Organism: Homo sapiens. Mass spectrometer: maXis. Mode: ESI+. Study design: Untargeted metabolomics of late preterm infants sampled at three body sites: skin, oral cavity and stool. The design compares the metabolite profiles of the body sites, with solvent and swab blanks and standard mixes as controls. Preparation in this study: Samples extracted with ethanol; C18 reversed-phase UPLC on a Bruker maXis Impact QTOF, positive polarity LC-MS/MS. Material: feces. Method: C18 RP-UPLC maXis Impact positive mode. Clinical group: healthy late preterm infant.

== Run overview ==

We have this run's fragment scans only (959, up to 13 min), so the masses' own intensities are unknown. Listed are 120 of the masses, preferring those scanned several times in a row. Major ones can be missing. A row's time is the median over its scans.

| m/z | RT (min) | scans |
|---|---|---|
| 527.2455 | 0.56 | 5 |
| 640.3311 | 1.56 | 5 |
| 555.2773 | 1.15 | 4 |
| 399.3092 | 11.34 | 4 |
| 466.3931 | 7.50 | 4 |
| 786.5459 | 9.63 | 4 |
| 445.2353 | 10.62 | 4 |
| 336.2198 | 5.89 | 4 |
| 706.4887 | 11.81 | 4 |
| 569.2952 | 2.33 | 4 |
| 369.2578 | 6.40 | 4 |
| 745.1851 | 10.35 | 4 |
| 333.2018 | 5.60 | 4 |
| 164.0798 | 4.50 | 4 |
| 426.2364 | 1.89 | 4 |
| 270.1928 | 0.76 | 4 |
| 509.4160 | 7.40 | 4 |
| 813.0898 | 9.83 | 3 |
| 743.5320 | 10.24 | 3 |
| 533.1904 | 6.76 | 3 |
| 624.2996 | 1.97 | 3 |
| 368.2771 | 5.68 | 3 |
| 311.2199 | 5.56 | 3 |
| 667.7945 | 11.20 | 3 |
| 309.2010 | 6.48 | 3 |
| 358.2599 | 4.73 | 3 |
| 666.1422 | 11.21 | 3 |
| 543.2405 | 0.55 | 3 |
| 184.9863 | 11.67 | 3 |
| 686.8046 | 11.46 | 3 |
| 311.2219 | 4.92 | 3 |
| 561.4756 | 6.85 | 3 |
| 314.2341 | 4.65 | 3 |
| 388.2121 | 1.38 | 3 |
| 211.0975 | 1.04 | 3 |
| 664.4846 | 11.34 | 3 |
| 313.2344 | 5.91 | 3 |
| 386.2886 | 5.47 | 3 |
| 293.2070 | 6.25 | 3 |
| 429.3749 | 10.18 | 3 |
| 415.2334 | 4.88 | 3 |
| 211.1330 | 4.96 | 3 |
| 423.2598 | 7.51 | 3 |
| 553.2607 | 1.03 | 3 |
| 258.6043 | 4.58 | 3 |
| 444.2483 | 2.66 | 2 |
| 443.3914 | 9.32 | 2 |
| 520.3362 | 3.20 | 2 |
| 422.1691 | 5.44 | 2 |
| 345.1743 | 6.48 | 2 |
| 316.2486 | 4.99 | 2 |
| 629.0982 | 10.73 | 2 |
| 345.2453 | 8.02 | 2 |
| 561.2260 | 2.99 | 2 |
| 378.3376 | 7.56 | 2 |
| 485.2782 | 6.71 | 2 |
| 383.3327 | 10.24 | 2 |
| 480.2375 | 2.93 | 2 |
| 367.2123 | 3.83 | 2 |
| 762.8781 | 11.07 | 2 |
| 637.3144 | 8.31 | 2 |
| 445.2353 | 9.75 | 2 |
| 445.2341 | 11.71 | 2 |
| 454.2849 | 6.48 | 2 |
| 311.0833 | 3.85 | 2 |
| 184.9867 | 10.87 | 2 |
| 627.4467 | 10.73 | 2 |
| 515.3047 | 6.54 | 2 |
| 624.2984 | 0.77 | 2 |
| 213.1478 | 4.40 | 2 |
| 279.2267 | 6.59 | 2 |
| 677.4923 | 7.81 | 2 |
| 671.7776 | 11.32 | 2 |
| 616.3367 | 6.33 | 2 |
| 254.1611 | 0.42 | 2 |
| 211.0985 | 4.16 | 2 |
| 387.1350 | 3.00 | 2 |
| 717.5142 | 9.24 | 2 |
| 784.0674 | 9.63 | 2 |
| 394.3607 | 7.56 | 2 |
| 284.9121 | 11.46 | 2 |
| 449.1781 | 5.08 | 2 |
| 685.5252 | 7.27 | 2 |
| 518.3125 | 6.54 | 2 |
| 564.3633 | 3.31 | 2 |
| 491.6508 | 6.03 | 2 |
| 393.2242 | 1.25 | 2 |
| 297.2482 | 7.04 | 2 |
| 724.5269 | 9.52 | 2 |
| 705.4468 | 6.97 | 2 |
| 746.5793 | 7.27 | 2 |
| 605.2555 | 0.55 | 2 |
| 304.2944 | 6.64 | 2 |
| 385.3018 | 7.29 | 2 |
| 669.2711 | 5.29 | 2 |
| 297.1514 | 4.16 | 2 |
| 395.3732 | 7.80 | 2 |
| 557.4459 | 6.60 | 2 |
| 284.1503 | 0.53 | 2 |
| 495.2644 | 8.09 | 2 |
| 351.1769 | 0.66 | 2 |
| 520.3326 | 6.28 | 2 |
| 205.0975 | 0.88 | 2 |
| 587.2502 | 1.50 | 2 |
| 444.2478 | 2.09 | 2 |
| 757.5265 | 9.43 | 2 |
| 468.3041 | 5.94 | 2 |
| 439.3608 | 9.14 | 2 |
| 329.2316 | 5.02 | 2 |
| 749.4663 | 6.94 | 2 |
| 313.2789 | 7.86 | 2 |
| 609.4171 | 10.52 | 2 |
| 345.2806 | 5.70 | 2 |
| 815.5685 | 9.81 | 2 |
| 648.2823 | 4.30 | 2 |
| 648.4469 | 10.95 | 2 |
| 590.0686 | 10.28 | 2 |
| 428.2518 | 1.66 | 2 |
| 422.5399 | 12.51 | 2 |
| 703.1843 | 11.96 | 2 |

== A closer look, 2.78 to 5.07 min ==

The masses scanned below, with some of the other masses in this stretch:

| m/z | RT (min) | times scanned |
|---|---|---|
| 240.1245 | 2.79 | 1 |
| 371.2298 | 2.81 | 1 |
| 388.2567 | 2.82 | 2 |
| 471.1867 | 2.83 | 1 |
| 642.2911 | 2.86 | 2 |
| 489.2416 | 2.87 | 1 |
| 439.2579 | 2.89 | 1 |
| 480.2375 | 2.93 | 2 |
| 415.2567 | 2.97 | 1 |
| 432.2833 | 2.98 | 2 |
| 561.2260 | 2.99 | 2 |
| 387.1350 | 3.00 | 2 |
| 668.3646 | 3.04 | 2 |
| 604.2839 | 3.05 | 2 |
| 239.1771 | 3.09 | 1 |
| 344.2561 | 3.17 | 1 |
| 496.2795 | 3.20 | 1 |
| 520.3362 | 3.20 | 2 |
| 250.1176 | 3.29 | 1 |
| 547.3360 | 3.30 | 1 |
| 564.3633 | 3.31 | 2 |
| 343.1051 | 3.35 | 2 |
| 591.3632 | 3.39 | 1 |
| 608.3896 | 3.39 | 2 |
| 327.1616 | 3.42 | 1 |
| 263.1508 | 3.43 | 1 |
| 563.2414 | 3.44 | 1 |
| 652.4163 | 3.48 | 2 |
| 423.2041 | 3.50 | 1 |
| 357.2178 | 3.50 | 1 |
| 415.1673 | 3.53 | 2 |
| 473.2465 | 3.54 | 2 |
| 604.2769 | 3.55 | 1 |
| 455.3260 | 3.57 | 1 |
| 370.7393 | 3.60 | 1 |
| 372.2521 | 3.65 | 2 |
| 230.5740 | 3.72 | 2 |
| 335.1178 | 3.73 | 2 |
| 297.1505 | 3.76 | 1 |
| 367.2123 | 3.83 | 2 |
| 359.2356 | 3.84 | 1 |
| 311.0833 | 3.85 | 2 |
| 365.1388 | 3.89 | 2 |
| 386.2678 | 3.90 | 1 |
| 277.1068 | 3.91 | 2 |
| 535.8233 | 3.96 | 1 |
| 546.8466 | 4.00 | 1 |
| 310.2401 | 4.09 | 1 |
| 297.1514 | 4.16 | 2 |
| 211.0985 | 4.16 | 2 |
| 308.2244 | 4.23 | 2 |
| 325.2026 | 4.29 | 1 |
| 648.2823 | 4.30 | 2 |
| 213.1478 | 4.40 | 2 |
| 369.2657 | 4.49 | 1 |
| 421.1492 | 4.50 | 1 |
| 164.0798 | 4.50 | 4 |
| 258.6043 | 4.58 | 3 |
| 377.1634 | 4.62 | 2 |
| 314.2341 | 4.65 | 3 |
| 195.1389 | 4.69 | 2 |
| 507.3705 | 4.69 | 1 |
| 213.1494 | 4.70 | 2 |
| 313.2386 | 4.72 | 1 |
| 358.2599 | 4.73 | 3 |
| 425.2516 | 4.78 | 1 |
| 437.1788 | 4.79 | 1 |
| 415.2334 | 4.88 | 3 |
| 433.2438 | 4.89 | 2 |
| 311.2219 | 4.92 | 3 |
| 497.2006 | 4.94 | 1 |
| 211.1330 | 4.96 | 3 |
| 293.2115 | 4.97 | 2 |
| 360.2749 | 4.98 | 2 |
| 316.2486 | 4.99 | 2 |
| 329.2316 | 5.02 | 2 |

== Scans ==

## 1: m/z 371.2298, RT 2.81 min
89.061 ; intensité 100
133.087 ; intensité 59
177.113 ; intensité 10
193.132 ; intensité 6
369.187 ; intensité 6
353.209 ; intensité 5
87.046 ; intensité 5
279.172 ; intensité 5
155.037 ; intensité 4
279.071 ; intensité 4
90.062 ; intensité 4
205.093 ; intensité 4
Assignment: [M+H]+ of C16H34O9: Octaethylene glycol, OCCOCCOCCOCCOCCOCCOCCOCCO.
Peaks: 177.113: C8H17O4+ (piece *CCOCCOCCOCCO); 133.087: C6H13O3+ (piece *CCOCCOCCO); 89.061: C4H9O2+ (piece *CCOCCO); 87.046: C4H7O2+
Structure candidates for C16H34O9 [M+H]+, most likely first: Octaethylene glycol, OCCOCCOCCOCCOCCOCCOCCOCCO, p=90%; none of these, p=10%

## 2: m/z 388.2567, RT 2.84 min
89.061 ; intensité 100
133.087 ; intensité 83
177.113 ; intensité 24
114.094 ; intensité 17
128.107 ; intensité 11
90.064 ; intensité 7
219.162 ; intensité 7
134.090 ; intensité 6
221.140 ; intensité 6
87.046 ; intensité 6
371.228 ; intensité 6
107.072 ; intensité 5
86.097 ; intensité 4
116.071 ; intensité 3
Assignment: Elutes with scan 1, and the two masses fit one molecule, C16H34O9, as [M+H]+ there and [M+NH4]+ here. [M+NH4]+ of C16H34O9, probably Octaethylene glycol, OCCOCCOCCOCCOCCOCCOCCOCCO. Likely class: Organooxygen compounds.
Peaks: 371.228: C16H35O9+ (NH3 lost); 177.113: C8H17O4+ (piece *CCOCCOCCOCCO); 133.087: C6H13O3+ (piece *CCOCCOCCO); 107.072: C4H11O3+ (piece *OCCOCCO); 89.061: C4H9O2+ (piece *CCOCCO)
Structure candidates for C16H34O9 [M+NH4]+, most likely first: Octaethylene glycol, OCCOCCOCCOCCOCCOCCOCCOCCO, p=85%; none of these, p=15%

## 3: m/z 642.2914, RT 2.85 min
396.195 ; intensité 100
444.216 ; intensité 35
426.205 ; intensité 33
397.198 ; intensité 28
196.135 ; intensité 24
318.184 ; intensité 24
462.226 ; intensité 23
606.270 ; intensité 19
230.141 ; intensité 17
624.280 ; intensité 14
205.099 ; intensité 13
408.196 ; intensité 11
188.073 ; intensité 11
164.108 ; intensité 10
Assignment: Tentative composition C29H44N3O13+.
Peaks: 624.280: C29H42N3O12+ (H2O lost); 606.270: C29H40N3O11+ (2 H2O lost); 462.226: C23H32N3O7+; 318.184: C17H24N3O3+; 230.141: C11H20NO4+; 205.099: C11H13N2O2+; 196.135: C11H18NO2+; 188.073: C11H10NO2+; 164.108: C10H14NO+

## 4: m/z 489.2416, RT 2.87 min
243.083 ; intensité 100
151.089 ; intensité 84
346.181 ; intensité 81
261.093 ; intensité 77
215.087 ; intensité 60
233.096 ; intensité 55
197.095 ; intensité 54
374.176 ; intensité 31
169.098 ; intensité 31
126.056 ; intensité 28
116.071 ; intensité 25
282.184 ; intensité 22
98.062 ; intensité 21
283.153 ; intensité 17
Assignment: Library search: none. Formula: undetermined. Small ions: 116.071 C5H10NO2+.

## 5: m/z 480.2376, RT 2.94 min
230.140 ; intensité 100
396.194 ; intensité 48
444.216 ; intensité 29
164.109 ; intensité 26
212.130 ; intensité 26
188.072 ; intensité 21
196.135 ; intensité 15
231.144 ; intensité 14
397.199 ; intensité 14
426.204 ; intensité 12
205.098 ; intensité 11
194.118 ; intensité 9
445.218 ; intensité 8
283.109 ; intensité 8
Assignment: Likely formula C23H33N3O8 ([M+H]+, ion C23H34N3O8+). Likely class: Carboxylic acids and derivatives.
Peaks: 444.216: C23H30N3O6+ (2 H2O lost); 426.204: C23H28N3O5+ (3 H2O lost); 396.194: C22H26N3O4+; 230.140: C11H20NO4+; 212.130: C11H18NO3+; 205.098: C11H13N2O2+; 196.135: C11H18NO2+; 194.118: C11H16NO2+; 188.072: C11H10NO2+; 164.109: C10H14NO+
Structure candidates for C23H33N3O8 [M+H]+, most likely first: CC(C)CC(NCC(=O)C(O)C(O)C(O)CO)C(=O)NC(Cc1c[nH]c2ccccc12)C(=O)O (in silico), p=15%; CCC(C)C(NCC(=O)C(O)C(O)C(O)CO)C(=O)NC(Cc1c[nH]c2ccccc12)C(=O)O (in silico), p=4%; none of these, p=81%

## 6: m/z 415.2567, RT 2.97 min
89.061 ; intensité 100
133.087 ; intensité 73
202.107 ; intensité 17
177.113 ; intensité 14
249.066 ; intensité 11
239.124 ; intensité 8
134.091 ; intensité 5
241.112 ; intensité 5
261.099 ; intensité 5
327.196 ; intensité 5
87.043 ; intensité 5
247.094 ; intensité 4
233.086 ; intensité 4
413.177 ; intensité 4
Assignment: [M+H]+ of C18H38O10, probably Nonaethylene glycol, OCCOCCOCCOCCOCCOCCOCCOCCOCCO.
Peaks: 177.113: C8H17O4+ (piece *CCOCCOCCOCCO); 133.087: C6H13O3+ (piece *CCOCCOCCO); 89.061: C4H9O2+ (piece *CCOCCO); 87.043: C4H7O2+
Structure candidates for C18H38O10 [M+H]+, most likely first: Nonaethylene glycol, OCCOCCOCCOCCOCCOCCOCCOCCOCCO, p=76%; none of these, p=24%

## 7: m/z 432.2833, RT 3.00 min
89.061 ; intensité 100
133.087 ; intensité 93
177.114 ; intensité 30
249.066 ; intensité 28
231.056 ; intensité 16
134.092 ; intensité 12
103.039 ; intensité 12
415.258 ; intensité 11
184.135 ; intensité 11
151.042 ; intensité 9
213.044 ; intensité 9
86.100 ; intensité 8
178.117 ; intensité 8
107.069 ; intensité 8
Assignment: Comes out with scan 6, and together they fit one molecule, C18H38O10, as [M+H]+ there and [M+NH4]+ here. [M+NH4]+ of C18H38O10, probably Nonaethylene glycol, OCCOCCOCCOCCOCCOCCOCCOCCOCCO. Likely class: Organooxygen compounds.
Peaks: 415.258: C18H39O10+ (NH3 lost); 184.135: C10H18NO2+; 177.114: C8H17O4+ (piece *CCOCCOCCOCCO); 133.087: C6H13O3+ (piece *CCOCCOCCO); 107.069: C4H11O3+ (piece *OCCOCCO); 103.039: C4H7O3+; 89.061: C4H9O2+ (piece *CCOCCO)
Structure candidates for C18H38O10 [M+NH4]+, most likely first: Nonaethylene glycol, OCCOCCOCCOCCOCCOCCOCCOCCOCCO, p=80%; none of these, p=20%

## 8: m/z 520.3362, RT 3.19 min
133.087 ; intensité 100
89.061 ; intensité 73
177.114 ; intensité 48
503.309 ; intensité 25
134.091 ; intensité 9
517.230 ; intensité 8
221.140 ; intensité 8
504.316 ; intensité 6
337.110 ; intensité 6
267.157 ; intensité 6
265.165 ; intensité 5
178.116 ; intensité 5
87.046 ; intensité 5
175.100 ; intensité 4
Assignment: [M+NH4]+ of C22H46O12: undecaethylene glycol, OCCOCCOCCOCCOCCOCCOCCOCCOCCOCCOCCO. Likely class: Organooxygen compounds.
Peaks: 503.309: C22H47O12+ (NH3 lost); 265.165: C12H25O6+ (piece *CCOCCOCCOCCOCCOCCO); 221.140: C10H21O5+ (piece *CCOCCOCCOCCOCCO); 177.114: C8H17O4+ (piece *CCOCCOCCOCCO); 133.087: C6H13O3+ (piece *CCOCCOCCO); 89.061: C4H9O2+ (piece *CCOCCO); 87.046: C4H7O2+
Structure candidates for C22H46O12 [M+NH4]+, most likely first: undecaethylene glycol, OCCOCCOCCOCCOCCOCCOCCOCCOCCOCCOCCO, p=92%; none of these, p=8%

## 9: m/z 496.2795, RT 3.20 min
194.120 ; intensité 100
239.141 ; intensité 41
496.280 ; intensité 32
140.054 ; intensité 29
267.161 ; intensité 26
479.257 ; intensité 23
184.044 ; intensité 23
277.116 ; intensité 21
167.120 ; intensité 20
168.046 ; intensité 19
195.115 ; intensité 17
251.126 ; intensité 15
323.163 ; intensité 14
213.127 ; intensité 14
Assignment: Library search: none. Formula candidates: C23H38N5O7+ 0.18. Small ions: 167.120 C9H15N2O+.

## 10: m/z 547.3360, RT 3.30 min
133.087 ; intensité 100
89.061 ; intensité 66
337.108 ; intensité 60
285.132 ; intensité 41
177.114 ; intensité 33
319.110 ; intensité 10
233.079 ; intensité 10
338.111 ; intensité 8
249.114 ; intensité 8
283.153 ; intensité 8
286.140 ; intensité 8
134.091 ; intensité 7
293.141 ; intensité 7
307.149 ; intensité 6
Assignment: [M+H]+ of C24H50O13, probably dodecaethylene glycol, OCCOCCOCCOCCOCCOCCOCCOCCOCCOCCOCCOCCO.
Peaks: 293.141: C16H21O5+; 249.114: C14H17O4+; 177.114: C8H17O4+ (piece *CCOCCOCCOCCO); 133.087: C6H13O3+ (piece *CCOCCOCCO); 89.061: C4H9O2+ (piece *CCOCCO)
Structure candidates for C24H50O13 [M+H]+, most likely first: dodecaethylene glycol, OCCOCCOCCOCCOCCOCCOCCOCCOCCOCCOCCOCCO, p=75%; none of these, p=25%

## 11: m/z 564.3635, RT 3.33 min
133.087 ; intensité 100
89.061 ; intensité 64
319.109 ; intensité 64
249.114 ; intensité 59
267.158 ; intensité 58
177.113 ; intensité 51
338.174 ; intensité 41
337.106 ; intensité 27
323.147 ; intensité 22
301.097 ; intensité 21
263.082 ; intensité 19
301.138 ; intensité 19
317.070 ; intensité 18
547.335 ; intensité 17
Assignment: Elutes with scan 10, and together they fit one molecule, C24H50O13, as [M+H]+ there and [M+NH4]+ here. [M+NH4]+ of C24H50O13, probably dodecaethylene glycol, OCCOCCOCCOCCOCCOCCOCCOCCOCCOCCOCCOCCO.
Peaks: 547.335: C24H51O13+ (NH3 lost); 267.158: C15H23O4+; 249.114: C14H17O4+; 177.113: C8H17O4+ (piece *CCOCCOCCOCCO); 133.087: C6H13O3+ (piece *CCOCCOCCO); 89.061: C4H9O2+ (piece *CCOCCO)
Structure candidates for C24H50O13 [M+NH4]+, most likely first: dodecaethylene glycol, OCCOCCOCCOCCOCCOCCOCCOCCOCCOCCOCCOCCO, p=79%; none of these, p=21%

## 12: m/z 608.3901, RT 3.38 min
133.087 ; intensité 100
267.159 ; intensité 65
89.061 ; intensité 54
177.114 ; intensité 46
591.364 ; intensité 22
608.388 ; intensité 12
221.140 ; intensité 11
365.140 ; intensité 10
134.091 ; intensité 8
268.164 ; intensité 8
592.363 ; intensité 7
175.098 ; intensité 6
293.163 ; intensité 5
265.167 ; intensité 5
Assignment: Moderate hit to HO-PEG13-OH, OCCOCCOCCOCCOCCOCCOCCOCCOCCOCCOCCOCCOCCO; C26H54O14 as [M+NH4]+. The formula is firmer than the structure.
Peaks: 608.388: C26H58NO14+ (precursor); 265.167: C12H25O6+; 221.140: C10H21O5+; 177.114: C8H17O4+; 133.087: C6H13O3+; 89.061: C4H9O2+

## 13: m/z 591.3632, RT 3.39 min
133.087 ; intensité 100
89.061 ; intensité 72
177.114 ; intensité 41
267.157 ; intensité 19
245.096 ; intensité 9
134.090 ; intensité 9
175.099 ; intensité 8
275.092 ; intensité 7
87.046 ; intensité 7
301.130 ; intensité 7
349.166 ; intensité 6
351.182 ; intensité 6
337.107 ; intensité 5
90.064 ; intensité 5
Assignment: Elutes with scan 12, and together they fit one molecule, C26H54O14, as [M+NH4]+ there and [M+H]+ here. Tentative: HO-PEG13-OH (C26H54O14, [M+H]+), OCCOCCOCCOCCOCCOCCOCCOCCOCCOCCOCCOCCOCCO, or a close isomer.
Peaks: 177.114: C8H17O4+; 175.099: C8H15O4+; 133.087: C6H13O3+; 89.061: C4H9O2+

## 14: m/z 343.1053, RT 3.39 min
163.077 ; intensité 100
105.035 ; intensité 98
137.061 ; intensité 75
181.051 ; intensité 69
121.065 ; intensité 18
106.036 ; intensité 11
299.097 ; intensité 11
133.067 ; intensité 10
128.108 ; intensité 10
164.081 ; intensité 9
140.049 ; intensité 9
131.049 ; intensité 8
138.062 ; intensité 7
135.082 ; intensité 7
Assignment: Tentatively COc1cc(C(=O)OCC2OC(O)C(O)C(O)C2O)cc(OC)c1O or a related isomer (C15H20O10, [M+H-H2O]+). A better scan would help confirm this.
Peaks: 181.051: C9H9O4+; 163.077: C10H11O2+; 137.061: C8H9O2+; 135.082: C9H11O+; 133.067: C9H9O+; 131.049: C9H7O+; 121.065: C8H9O+; 105.035: C7H5O+
Structure candidates for C15H20O10 [M+H-H2O]+, most likely first: COc1cc(C(=O)OCC2OC(O)C(O)C(O)C2O)cc(OC)c1O, p=28%; Benzoic acid + 1O, 2MeO, O-Hex, COc1cc(C(=O)OC2OC(CO)C(O)C(O)C2O)cc(OC)c1O, p=8%; Glucosyringic acid, COc1cc(C(=O)O)cc(OC)c1OC1OC(CO)C(O)C(O)C1O, p=7%; COc1cc(C(=O)OC2C(O)OC(CO)C(O)C2O)cc(OC)c1O, p=3%; none of these, p=54%

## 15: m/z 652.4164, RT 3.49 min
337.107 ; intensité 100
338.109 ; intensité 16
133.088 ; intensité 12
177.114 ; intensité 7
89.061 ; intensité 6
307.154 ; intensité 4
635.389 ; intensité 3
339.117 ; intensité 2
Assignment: Tentative composition C28H62NO15+.

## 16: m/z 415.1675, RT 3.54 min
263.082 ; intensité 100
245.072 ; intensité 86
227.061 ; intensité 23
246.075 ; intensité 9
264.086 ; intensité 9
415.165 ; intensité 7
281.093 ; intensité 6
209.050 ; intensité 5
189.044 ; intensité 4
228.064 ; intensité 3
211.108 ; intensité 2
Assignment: Tentative composition C30H23O2+. Possibly formed in the source. Much of the strong signal is not assigned to this ion.

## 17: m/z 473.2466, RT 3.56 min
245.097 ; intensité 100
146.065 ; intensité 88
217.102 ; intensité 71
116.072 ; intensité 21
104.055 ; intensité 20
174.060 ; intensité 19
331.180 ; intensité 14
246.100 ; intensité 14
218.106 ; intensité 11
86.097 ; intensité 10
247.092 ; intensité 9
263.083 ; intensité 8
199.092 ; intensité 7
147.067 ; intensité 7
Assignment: Likely formula C21H36N4O6S ([M+H]+, ion C21H37N4O6S+).
Peaks: 263.083: C8H15N4O4S+; 174.060: C7H12NO2S+; 146.065: C6H12NOS+; 116.072: C5H10NO2+; 104.055: C4H10NS+; 86.097: C5H12N+
Structure candidates for C21H36N4O6S [M+H]+, most likely first: CCC(C)C(NC(=O)C(C)NC(=O)C(CCSC)NC(C)=O)C(=O)N1CCCC1C(=O)O (in silico), p=9%; CSCCC(NC(C)=O)C(=O)NC(C)C(=O)NC(CC(C)C)C(=O)N1CCCC1C(=O)O (in silico), p=5%; none of these, p=86%

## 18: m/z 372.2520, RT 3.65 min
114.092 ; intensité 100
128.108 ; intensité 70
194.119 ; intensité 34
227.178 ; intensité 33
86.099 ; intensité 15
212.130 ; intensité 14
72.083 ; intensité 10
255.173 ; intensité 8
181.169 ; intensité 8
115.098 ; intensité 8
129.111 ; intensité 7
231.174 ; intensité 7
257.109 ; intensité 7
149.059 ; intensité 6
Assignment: Likely formula C18H33N3O5 ([M+H]+, ion C18H34N3O5+).
Peaks: 255.173: C13H23N2O3+; 231.174: C16H23O+; 227.178: C12H23N2O2+; 212.130: C11H18NO3+; 194.119: C11H16NO2+; 128.108: C7H14NO+; 114.092: C6H12NO+

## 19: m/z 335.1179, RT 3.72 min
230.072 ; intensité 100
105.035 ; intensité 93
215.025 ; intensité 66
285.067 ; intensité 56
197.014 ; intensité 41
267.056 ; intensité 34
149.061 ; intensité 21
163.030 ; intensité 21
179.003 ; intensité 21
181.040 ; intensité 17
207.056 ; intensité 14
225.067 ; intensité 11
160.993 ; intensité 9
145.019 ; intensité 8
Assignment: Reads as metal adduct ion.

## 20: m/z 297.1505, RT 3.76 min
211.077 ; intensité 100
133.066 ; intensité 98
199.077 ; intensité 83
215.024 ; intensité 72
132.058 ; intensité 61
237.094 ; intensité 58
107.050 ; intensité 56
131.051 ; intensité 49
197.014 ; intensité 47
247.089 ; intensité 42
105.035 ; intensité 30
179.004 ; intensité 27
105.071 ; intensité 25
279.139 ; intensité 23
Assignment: Composition C19H21O3+; not identified further.
Peaks: 279.139: C19H19O2+ (H2O lost); 237.094: C16H13O2+ (C3H8O lost); 211.077: C14H11O2+ (C5H10O lost); 199.077: C13H11O2+ (C6H10O lost); 133.066: C9H9O+; 131.051: C9H7O+; 107.050: C7H7O+; 105.071: C8H9+; 105.035: C7H5O+

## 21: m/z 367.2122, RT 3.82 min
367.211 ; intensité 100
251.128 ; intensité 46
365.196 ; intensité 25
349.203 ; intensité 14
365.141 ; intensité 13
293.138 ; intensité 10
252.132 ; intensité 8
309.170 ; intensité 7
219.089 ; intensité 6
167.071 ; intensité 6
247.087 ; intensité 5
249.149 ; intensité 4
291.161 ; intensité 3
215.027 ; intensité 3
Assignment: Tentative composition C20H31O6+.
Peaks: 367.211: C20H31O6+ (precursor); 349.203: C20H29O5+ (H2O lost); 309.170: C17H25O5+ (C3H6O lost); 293.138: C16H21O5+ (C4H10O lost); 291.161: C17H23O4+ (C3H8O2 lost); 251.128: C14H19O4+; 249.149: C15H21O3+; 219.089: C9H15O6+; 167.071: C9H11O3+

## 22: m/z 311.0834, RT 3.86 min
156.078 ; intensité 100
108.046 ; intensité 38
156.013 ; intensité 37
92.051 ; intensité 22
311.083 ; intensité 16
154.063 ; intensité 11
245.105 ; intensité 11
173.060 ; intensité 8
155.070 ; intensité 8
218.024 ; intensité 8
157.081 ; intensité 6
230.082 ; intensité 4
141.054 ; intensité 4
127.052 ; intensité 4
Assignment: [M+H]+ of C12H14N4O4S, probably Sulfadimethoxine, COc1cc(NS(=O)(=O)c2ccc(N)cc2)nc(OC)n1.
Peaks: 311.083: C12H15N4O4S+ (precursor); 245.105: C12H13N4O2+ (H2O2S lost); 218.024: C6H8N3O4S+ (piece *S(=O)(=O)Nc1cc(OC)nc(OC)n1); 156.078: C6H10N3O2+ (piece *Nc1cc(OC)nc(OC)n1); 156.013: C6H6NO2S+ (piece *S(=O)(=O)c1ccc(N)cc1); 155.070: C8H11O3+; 154.063: C6H8N3O2+ (piece *Nc1cc(OC)nc(OC)n1); 108.046: C6H6NO+; 92.051: C6H6N+ (piece *c1ccc(N)cc1)
Structure candidates for C12H14N4O4S [M+H]+, most likely first: Sulfadimethoxine, COc1cc(NS(=O)(=O)c2ccc(N)cc2)nc(OC)n1, p=79%; sulphamoprine, COc1cc(OC)nc(NS(=O)(=O)c2ccc(N)cc2)n1, p=9%; Sulfadoxine, COc1ncnc(NS(=O)(=O)c2ccc(N)cc2)c1OC, p=5%; none of these, p=7%

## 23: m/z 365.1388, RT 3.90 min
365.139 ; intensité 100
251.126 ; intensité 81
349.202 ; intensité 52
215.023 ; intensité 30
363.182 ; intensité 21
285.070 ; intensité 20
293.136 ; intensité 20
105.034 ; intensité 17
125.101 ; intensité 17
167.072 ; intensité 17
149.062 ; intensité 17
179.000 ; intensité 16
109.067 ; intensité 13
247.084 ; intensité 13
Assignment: Tentative composition C20H22NaO5+. A better scan would help confirm this.

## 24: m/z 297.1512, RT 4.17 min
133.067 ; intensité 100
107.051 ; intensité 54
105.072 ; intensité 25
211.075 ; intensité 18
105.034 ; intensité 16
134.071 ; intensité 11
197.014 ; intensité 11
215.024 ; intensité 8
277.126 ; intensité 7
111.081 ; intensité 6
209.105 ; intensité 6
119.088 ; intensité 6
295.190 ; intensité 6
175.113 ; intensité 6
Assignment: Composition C19H21O3+; not identified further. Likely class: Diarylheptanoids.
Peaks: 211.075: C14H11O2+ (C5H10O lost); 175.113: C12H15O+; 133.067: C9H9O+; 111.081: C7H11O+; 107.051: C7H7O+; 105.072: C8H9+; 105.034: C7H5O+

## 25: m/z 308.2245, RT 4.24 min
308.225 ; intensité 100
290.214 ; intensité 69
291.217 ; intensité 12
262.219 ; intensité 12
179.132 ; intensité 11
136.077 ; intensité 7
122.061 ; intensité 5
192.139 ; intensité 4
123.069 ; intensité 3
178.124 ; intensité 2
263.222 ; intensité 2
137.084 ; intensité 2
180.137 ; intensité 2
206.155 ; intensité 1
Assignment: Likely formula C18H29NO3 ([M+H]+, ion C18H30NO3+).
Peaks: 308.225: C18H30NO3+ (precursor); 290.214: C18H28NO2+ (H2O lost); 262.219: C17H28NO+ (CH2O2 lost); 192.139: C12H18NO+; 136.077: C8H10NO+; 122.061: C7H8NO+

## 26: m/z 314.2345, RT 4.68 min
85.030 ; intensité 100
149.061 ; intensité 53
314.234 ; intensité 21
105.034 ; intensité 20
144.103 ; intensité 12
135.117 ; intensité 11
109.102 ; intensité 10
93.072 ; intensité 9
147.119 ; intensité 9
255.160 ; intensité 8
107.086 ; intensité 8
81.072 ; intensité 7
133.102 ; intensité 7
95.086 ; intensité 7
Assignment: CAR 10:1, C17H31NO4, [M+H]+; acylcarnitine by its class-specific fragments.
Peaks: 314.234: C17H32NO4+ (precursor); 255.160: C14H23O4+ (C3H9N lost); 149.061: C9H9O2+; 147.119: C11H15+; 144.103: C7H14NO2+; 135.117: C10H15+; 133.102: C10H13+; 109.102: C8H13+; 107.086: C8H11+; 105.034: C7H5O+; 95.086: C7H11+; 93.072: C7H9+; 85.030: C4H5O2+; 81.072: C6H9+

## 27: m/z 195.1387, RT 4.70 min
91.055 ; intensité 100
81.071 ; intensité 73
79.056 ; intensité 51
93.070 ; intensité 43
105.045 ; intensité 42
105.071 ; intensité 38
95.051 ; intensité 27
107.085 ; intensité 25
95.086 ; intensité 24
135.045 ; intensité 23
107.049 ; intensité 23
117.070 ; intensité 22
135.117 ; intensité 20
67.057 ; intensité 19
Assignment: Composition C12H19O2+; not identified further.
Peaks: 135.117: C10H15+ (C2H4O2 lost); 117.070: C9H9+; 107.085: C8H11+ (C4H8O2 lost); 107.049: C7H7O+ (C5H12O lost); 105.071: C8H9+ (C4H10O2 lost); 95.086: C7H11+; 95.051: C6H7O+; 93.070: C7H9+; 91.055: C7H7+; 81.071: C6H9+; 79.056: C6H7+

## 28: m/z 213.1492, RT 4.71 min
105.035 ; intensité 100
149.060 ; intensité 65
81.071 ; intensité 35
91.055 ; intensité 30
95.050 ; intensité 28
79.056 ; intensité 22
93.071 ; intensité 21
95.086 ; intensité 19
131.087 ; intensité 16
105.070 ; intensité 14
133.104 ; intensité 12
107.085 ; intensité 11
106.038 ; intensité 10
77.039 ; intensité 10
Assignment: Composition C12H21O3+; not identified further.
Peaks: 131.087: C10H11+; 107.085: C8H11+; 105.070: C8H9+; 105.035: C7H5O+; 95.086: C7H11+; 95.050: C6H7O+; 93.071: C7H9+; 91.055: C7H7+; 81.071: C6H9+; 77.039: C6H5+

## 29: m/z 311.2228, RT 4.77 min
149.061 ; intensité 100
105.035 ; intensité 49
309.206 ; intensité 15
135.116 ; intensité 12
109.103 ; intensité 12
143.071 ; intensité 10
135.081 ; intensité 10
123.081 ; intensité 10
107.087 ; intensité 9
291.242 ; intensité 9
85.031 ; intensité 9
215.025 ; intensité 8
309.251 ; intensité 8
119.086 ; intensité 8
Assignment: Tentative composition C18H31O4+.
Peaks: 149.061: C9H9O2+; 143.071: C7H11O3+; 135.116: C10H15+; 135.081: C9H11O+; 123.081: C8H11O+; 119.086: C9H11+; 109.103: C8H13+; 107.087: C8H11+; 105.035: C7H5O+

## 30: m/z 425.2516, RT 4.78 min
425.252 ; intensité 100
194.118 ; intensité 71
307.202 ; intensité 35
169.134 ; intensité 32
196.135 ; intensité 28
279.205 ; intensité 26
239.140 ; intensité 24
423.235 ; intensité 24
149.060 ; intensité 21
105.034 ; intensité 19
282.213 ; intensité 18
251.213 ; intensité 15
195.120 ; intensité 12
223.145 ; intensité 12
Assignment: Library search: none. Formula: undetermined.

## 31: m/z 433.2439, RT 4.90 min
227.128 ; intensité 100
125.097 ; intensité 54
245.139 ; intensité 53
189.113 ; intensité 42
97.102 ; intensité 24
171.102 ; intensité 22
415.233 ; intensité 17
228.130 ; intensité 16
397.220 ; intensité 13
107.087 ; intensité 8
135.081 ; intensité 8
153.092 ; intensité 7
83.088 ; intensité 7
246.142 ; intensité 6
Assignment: Tentative composition C21H37O9+.
Peaks: 415.233: C21H35O8+ (H2O lost); 245.139: C12H21O5+; 227.128: C12H19O4+; 189.113: C9H17O4+; 171.102: C9H15O3+; 153.092: C9H13O2+; 135.081: C9H11O+; 125.097: C8H13O+; 107.087: C8H11+; 97.102: C7H13+

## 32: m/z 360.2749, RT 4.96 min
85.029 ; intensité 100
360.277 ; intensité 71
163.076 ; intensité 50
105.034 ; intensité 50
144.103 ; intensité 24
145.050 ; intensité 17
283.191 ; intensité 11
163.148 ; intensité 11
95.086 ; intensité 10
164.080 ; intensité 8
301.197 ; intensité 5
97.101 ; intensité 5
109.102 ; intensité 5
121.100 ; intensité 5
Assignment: Level 3: CAR 12:0;O | C19H37NO5 | [M+H]+. Only the carbons, unsaturation and extra oxygens of the chain are known.
Peaks: 360.277: C19H38NO5+ (precursor); 283.191: C16H27O4+; 163.148: C12H19+; 163.076: C10H11O2+; 145.050: C6H9O4+; 144.103: C7H14NO2+; 109.102: C8H13+; 105.034: C7H5O+; 97.101: C7H13+; 95.086: C7H11+; 85.029: C4H5O2+

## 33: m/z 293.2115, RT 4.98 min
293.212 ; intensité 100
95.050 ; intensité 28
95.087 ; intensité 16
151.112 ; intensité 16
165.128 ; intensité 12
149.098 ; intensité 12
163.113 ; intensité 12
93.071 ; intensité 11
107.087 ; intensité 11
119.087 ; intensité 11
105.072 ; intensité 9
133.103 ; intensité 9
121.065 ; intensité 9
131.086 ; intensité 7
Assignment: Composition C18H29O3+; not identified further.
Peaks: 293.212: C18H29O3+ (precursor); 165.128: C11H17O+; 163.113: C11H15O+; 151.112: C10H15O+; 149.098: C10H13O+; 133.103: C10H13+; 131.086: C10H11+; 121.065: C8H9O+; 119.087: C9H11+; 107.087: C8H11+; 95.087: C7H11+; 95.050: C6H7O+; 93.071: C7H9+

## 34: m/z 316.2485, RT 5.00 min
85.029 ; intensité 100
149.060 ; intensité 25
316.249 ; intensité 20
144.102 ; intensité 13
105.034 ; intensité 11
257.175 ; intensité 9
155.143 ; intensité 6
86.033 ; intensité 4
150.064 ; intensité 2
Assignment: [M+H]+ of CAR 10:0, C17H33NO4 (rule-based lipid annotation). The spectrum gives chain length, not branching or attachment site.
Peaks: 316.249: C17H34NO4+ (precursor); 257.175: C14H25O4+ (C3H9N lost); 155.143: C10H19O+; 149.060: C9H9O2+; 144.102: C7H14NO2+; 105.034: C7H5O+; 85.029: C4H5O2+

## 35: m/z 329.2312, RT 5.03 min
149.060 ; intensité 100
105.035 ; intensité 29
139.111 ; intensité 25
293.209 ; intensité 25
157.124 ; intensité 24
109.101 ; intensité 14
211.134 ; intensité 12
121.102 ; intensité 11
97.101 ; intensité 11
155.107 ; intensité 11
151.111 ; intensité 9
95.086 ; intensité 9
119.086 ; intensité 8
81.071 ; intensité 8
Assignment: Tentatively the lipid FA 18:2;O3 (C18H32O5, [M+H]+).
Peaks: 211.134: C12H19O3+; 157.124: C9H17O2+; 155.107: C9H15O2+; 151.111: C10H15O+; 149.060: C9H9O2+; 139.111: C9H15O+; 121.102: C9H13+; 119.086: C9H11+; 109.101: C8H13+; 105.035: C7H5O+; 97.101: C7H13+; 95.086: C7H11+; 81.071: C6H9+

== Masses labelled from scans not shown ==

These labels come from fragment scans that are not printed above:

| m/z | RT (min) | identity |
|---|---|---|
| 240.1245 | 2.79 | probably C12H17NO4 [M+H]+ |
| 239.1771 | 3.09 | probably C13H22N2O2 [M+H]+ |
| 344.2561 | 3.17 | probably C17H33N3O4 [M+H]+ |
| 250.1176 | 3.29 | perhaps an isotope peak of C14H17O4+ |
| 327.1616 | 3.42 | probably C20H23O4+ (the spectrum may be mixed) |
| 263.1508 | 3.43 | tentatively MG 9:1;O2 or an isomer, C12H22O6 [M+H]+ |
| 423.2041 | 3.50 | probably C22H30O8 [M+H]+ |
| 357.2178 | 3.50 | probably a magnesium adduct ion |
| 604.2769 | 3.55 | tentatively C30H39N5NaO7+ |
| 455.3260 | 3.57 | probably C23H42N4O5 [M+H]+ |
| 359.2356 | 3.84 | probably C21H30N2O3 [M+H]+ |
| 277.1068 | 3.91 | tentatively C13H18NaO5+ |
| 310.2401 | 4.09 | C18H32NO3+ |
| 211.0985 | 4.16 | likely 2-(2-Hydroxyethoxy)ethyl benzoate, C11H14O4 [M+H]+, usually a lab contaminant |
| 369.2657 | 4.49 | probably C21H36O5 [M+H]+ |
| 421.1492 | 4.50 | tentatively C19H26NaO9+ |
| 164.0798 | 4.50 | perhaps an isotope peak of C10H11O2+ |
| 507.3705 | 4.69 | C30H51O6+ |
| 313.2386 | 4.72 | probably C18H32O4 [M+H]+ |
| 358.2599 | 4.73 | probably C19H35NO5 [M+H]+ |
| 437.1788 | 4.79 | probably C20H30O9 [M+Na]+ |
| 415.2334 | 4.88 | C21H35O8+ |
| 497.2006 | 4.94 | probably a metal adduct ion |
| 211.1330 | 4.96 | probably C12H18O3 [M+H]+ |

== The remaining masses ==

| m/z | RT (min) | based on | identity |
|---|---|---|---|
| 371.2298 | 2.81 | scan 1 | Octaethylene glycol, C16H34O9 [M+H]+, usually a lab contaminant |
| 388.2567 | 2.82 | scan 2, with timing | probably [M+NH4]+ of the molecule that gives 371.2298 (Octaethylene glycol), usually a lab contaminant |
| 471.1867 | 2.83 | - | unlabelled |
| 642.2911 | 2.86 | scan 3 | tentatively C29H44N3O13+ |
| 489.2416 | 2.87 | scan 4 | unlabelled |
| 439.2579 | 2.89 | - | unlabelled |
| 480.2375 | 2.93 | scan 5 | probably C23H33N3O8 [M+H]+ |
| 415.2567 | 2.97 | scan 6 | likely Nonaethylene glycol, C18H38O10 [M+H]+, usually a lab contaminant |
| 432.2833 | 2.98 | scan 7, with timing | probably [M+NH4]+ of the molecule that gives 415.2567 (likely Nonaethylene glycol), usually a lab contaminant |
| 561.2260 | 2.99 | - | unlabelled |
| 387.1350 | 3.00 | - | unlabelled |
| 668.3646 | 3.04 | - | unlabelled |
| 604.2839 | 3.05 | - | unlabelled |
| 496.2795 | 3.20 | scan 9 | unlabelled |
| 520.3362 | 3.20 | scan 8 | undecaethylene glycol, C22H46O12 [M+NH4]+, usually a lab contaminant |
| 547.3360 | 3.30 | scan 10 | likely dodecaethylene glycol, C24H50O13 [M+H]+, usually a lab contaminant |
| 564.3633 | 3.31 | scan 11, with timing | probably [M+NH4]+ of the molecule that gives 547.3360 (likely dodecaethylene glycol), usually a lab contaminant |
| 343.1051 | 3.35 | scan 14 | tentatively COc1cc(C(=O)OCC2OC(O)C(O)C(O)C2O)cc(OC)c1O or an isomer, C15H20O10 [M+H-H2O]+ |
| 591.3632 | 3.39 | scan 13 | tentatively HO-PEG13-OH or an isomer, C26H54O14 [M+H]+, usually a lab contaminant |
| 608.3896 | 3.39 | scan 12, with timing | probably [M+NH4]+ of the molecule that gives 591.3632 (tentatively HO-PEG13-OH or an isomer), usually a lab contaminant |
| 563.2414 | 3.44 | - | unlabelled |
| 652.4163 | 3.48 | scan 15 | tentatively C28H62NO15+ |
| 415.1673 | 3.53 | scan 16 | tentatively C30H23O2+ (the spectrum may be mixed) |
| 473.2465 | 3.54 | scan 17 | probably C21H36N4O6S [M+H]+ |
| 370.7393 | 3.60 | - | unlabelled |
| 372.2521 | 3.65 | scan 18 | probably C18H33N3O5 [M+H]+ |
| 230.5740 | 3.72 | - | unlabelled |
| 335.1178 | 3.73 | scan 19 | probably a metal adduct ion |
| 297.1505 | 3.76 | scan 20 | C19H21O3+ |
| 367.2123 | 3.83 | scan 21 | tentatively C20H31O6+ |
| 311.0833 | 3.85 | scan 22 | likely Sulfadimethoxine, C12H14N4O4S [M+H]+, often an added standard |
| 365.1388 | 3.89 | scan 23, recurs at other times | tentatively C20H22NaO5+ (perhaps background, or a peak's tail) |
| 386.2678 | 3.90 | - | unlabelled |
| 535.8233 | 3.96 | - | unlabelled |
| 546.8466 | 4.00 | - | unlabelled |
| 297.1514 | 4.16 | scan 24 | C19H21O3+ |
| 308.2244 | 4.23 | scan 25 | probably C18H29NO3 [M+H]+ |
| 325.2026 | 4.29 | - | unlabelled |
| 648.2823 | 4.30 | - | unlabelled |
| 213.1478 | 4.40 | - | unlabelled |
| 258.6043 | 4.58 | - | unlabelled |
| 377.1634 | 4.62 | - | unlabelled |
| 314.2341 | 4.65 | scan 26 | CAR 10:1, C17H31NO4 [M+H]+ |
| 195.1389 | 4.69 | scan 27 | C12H19O2+ |
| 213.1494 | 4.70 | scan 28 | C12H21O3+ |
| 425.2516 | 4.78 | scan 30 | unlabelled |
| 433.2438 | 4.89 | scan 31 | tentatively C21H37O9+ |
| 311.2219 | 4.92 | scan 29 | tentatively C18H31O4+ |
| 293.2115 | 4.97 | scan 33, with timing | probably [M+H-2H2O]+ of the molecule that gives 329.2316 (tentatively FA 18:2;O3) |
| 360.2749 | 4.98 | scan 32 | CAR 12:0;O, C19H37NO5 [M+H]+ |
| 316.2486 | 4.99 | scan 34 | CAR 10:0, C17H33NO4 [M+H]+ |
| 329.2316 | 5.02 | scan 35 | tentatively FA 18:2;O3, C18H32O5 [M+H]+ |

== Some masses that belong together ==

- At 2.81 min, 2 masses probably come from one molecule, Octaethylene glycol (C16H34O9), usually a lab contaminant: 371.2298 [M+H]+ and 388.2567 [M+NH4]+.
- At 2.97 min, 2 masses probably come from one molecule, likely Nonaethylene glycol (C18H38O10), usually a lab contaminant: 415.2567 [M+H]+ and 432.2833 [M+NH4]+.
- At 3.30 min, 2 masses probably come from one molecule, likely dodecaethylene glycol (C24H50O13), usually a lab contaminant: 547.3360 [M+H]+ and 564.3633 [M+NH4]+.
- At 3.39 min, 2 masses probably come from one molecule, tentatively HO-PEG13-OH or an isomer (C26H54O14), usually a lab contaminant: 591.3632 [M+H]+ and 608.3896 [M+NH4]+.
- At 5.02 min, 2 masses probably come from one molecule, tentatively FA 18:2;O3 (C18H32O5): 329.2316 [M+H]+ and 293.2115 [M+H-2H2O]+.